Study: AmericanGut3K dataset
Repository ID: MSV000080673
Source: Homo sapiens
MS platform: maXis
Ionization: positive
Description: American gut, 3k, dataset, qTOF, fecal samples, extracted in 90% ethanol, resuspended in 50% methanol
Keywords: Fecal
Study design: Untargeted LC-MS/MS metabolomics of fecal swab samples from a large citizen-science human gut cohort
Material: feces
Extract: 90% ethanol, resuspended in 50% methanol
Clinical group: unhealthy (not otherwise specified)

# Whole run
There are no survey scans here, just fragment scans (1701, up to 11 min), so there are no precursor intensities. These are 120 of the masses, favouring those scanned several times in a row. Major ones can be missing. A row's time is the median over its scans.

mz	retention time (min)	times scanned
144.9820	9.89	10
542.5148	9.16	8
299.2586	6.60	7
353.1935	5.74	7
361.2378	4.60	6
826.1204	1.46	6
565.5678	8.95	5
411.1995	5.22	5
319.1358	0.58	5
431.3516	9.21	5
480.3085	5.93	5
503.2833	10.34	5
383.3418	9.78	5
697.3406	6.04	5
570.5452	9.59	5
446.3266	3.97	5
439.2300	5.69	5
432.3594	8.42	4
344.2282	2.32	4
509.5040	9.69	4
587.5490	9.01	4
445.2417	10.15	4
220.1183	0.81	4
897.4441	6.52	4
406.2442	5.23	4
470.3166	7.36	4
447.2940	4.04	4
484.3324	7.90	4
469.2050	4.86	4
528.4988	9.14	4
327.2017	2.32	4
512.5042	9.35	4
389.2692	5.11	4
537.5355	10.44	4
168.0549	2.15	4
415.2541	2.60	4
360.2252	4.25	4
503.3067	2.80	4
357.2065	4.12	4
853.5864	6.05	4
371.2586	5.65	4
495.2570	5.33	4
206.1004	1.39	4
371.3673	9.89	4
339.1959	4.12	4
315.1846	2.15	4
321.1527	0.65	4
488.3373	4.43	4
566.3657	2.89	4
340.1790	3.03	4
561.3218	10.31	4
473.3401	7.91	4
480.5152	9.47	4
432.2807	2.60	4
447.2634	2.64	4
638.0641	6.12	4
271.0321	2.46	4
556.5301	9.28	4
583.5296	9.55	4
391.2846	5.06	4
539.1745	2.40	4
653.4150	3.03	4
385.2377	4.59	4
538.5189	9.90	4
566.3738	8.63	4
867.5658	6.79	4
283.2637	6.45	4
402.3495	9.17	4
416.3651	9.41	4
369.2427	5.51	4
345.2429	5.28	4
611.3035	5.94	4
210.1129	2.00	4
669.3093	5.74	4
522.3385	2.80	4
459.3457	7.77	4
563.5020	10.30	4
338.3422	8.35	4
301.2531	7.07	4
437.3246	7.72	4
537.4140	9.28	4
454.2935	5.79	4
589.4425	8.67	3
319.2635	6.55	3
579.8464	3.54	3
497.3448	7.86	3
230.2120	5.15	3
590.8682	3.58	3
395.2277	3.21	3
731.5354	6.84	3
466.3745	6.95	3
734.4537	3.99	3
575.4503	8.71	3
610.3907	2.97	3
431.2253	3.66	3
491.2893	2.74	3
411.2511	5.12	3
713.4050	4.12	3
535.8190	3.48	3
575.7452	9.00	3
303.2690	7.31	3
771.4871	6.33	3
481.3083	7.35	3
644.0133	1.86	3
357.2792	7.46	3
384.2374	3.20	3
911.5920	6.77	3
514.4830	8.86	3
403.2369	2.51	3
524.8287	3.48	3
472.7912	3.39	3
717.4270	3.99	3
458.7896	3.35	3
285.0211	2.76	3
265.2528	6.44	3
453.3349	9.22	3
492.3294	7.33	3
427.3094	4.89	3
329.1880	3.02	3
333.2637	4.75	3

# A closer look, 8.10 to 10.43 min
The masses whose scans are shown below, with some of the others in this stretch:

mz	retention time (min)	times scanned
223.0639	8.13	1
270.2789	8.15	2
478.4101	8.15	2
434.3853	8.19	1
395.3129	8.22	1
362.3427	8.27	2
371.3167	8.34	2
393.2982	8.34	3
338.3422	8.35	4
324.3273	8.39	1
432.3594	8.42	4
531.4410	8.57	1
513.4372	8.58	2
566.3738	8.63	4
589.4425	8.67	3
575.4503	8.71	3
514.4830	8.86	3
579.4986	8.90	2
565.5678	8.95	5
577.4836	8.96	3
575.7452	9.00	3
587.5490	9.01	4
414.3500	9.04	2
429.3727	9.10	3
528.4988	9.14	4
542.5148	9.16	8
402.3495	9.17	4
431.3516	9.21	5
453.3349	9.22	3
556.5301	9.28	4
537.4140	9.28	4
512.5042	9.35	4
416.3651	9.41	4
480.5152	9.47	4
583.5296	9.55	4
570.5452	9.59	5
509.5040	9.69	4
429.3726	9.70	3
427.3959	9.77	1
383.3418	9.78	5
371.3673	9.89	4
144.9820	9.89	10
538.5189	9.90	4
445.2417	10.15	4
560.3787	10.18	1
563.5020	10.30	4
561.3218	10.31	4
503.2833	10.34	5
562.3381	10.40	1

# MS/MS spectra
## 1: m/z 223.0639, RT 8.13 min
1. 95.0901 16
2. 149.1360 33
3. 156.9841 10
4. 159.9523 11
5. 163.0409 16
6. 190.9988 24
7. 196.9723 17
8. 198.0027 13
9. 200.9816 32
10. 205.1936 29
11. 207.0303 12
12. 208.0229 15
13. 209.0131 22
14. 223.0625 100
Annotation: Ion formula probably C9H19S3+. This scan alone may not settle the call. Much of the strong signal is not assigned to this ion.

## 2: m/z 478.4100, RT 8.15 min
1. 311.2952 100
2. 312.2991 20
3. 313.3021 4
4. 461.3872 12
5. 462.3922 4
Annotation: Ion formula C26H56NO6+; adduct and structure open. Much of the strong signal is not assigned to this ion.

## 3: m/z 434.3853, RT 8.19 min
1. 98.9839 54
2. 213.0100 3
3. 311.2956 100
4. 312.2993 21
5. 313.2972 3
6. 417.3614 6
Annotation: Ion formula C24H52NO5+; adduct and structure open. Much of the strong signal is not assigned to this ion.

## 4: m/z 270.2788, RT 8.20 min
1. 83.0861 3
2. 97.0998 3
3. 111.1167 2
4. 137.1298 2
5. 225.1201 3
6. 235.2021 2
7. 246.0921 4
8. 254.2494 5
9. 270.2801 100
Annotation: Ion formula C17H36NO+; adduct and structure open. This scan alone may not settle the call.

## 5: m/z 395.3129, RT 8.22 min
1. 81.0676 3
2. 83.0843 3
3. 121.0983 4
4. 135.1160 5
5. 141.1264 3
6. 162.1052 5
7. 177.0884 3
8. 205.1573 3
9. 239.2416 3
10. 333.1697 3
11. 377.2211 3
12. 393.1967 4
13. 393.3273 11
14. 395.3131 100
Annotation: Ion formula probably C24H43O4+. This scan alone may not settle the call.

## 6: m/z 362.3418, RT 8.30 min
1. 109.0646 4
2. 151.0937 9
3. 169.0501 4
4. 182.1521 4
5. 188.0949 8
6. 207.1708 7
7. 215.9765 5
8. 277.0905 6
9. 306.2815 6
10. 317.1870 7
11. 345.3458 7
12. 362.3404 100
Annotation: Ion formula probably C24H44NO+. This scan alone may not settle the call.

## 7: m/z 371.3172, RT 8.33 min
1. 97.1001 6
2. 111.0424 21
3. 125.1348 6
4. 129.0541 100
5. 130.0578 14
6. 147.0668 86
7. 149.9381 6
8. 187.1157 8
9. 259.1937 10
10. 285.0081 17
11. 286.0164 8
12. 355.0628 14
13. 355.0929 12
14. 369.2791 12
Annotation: Ion formula C22H43O4+; adduct and structure open. This scan alone may not settle the call. Much of the strong signal is not assigned to this ion.

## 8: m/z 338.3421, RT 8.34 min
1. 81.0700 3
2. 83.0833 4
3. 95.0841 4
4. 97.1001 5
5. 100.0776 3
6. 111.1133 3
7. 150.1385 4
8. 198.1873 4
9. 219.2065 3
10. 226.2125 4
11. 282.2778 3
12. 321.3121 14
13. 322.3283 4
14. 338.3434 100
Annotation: Ion formula C22H44NO+; adduct and structure open. This scan alone may not settle the call.

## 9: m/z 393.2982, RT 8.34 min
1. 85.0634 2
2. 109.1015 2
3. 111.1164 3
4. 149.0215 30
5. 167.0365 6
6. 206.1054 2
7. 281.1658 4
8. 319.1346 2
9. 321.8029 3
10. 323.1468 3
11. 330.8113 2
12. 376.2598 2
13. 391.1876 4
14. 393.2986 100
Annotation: Tentatively Di(2-ethylhexyl) adipate, CCCCC(CC)COC(=O)CCCCC(=O)OCC(CC)CCCC (C22H42O4, [M+Na]+). (p = 0.60). Class: Fatty Acyls. This scan alone may not settle the call.
Annotated peaks: 393.2986 = precursor; 111.1164 = C8H15+; 109.1015 = C8H13+
Ranked candidates for C22H42O4 [M+Na]+: Di(2-ethylhexyl) adipate, CCCCC(CC)COC(=O)CCCCC(=O)OCC(CC)CCCC 60%; Dioctyl adipate, CCCCCCCCOC(=O)CCCCC(=O)OCCCCCCCC 13%; bis(6-methylheptyl) hexanedioate, CC(C)CCCCCOC(=O)CCCCC(=O)OCCCCCC(C)C 3%; not listed 24%

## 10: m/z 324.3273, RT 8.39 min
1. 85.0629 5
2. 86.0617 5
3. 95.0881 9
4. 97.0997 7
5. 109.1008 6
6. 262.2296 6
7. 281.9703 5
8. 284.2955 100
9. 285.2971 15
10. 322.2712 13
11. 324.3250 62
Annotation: Ion formula probably C21H42NO+. This scan alone may not settle the call. (p = 0.77).
Annotated peaks: 324.3250 = precursor; 284.2955 = C18H38NO+ (loss of C3H4); 109.1008 = C8H13+

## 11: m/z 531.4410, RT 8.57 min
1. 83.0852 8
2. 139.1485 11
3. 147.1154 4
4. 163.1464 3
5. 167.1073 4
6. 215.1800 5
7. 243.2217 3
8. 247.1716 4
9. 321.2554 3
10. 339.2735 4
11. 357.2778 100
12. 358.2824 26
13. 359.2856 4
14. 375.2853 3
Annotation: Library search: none. Formula: undetermined. Low-mass fragments fit 139.1485 C10H19+, 83.0852 C6H11+.

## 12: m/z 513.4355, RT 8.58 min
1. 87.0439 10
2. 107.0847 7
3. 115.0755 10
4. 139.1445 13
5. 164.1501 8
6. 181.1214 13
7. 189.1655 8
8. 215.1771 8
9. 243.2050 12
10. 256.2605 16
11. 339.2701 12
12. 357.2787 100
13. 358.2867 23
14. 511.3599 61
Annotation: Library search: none. Formula: undetermined. Low-mass fragments fit 115.0755 C6H11O2+, 107.0847 C8H11+, 87.0439 C4H7O2+.

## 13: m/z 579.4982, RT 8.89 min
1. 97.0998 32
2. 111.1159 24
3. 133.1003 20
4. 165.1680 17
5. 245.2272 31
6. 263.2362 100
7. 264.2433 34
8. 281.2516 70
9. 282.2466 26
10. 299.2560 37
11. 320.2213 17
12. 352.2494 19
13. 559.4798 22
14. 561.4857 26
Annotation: Ion formula C36H67O5+; adduct and structure open.

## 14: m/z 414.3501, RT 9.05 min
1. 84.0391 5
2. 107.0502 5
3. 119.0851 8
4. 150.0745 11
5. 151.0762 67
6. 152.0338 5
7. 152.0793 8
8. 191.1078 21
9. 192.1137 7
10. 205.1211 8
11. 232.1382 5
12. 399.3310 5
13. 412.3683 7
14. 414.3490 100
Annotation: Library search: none. Formula: undetermined. Low-mass fragments fit 151.0762 C9H11O2+, 119.0851 C9H11+.

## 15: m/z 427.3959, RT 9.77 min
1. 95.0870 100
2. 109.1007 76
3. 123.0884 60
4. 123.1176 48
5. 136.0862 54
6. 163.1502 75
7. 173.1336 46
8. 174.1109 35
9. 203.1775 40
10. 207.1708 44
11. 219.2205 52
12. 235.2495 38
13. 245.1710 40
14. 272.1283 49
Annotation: Ion formula probably C30H51O+. This scan alone may not settle the call.

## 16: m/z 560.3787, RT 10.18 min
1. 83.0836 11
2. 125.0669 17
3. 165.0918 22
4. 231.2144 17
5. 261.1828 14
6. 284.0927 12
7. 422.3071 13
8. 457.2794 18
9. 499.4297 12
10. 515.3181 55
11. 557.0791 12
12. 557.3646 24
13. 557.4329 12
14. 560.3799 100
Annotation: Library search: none. Formula: undetermined. Neutral losses: C2H7N to 515.3181. Low-mass fragments fit 165.0918 C10H13O2+.

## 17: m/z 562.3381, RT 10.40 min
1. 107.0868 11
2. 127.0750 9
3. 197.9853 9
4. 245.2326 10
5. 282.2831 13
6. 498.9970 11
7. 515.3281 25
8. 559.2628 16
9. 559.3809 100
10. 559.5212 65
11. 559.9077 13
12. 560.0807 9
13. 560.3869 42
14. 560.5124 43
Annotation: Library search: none. Formula: undetermined.

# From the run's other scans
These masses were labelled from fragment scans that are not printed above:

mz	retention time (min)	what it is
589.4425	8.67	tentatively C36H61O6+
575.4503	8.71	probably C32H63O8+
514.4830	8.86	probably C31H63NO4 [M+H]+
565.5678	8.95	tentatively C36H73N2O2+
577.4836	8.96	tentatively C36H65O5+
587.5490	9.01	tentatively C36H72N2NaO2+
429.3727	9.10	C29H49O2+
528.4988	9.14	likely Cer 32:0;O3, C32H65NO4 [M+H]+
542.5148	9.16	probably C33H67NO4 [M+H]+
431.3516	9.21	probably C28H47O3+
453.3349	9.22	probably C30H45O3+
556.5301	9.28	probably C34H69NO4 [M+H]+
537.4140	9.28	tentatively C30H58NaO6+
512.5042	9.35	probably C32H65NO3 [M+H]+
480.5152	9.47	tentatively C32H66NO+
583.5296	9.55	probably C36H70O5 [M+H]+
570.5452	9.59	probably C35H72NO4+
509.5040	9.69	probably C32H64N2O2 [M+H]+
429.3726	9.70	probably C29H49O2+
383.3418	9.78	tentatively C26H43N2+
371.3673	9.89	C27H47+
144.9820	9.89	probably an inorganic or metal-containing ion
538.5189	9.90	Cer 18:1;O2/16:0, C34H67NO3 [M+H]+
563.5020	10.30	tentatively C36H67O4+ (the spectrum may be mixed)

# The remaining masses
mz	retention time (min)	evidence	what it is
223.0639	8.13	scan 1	tentatively C9H19S3+ (the spectrum may be mixed)
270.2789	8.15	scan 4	probably C17H36NO+
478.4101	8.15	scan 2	probably C26H56NO6+ (the spectrum may be mixed)
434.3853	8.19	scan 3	probably C24H52NO5+ (the spectrum may be mixed)
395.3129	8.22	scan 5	tentatively C24H43O4+
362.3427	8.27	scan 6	tentatively C24H44NO+
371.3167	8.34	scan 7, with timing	probably [M+H]+ of the molecule that gives 393.2982 (tentatively Di(2-ethylhexyl) adipate), usually a lab contaminant
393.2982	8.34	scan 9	tentatively Di(2-ethylhexyl) adipate, C22H42O4 [M+Na]+, usually a lab contaminant
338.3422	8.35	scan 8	probably C22H44NO+
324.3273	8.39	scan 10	tentatively C21H42NO+
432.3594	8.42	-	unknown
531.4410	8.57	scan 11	unknown
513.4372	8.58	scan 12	unknown
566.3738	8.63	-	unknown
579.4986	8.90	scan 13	probably C36H67O5+
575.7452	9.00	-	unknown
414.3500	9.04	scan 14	unknown
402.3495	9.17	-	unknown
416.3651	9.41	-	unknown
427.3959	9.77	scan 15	tentatively C30H51O+
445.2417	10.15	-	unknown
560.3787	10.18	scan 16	unknown
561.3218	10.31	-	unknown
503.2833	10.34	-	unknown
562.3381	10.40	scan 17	unknown

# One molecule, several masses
- At 8.34 min, 2 masses probably come from one molecule, tentatively Di(2-ethylhexyl) adipate (C22H42O4), usually a lab contaminant: 393.2982 [M+Na]+ and 371.3167 [M+H]+.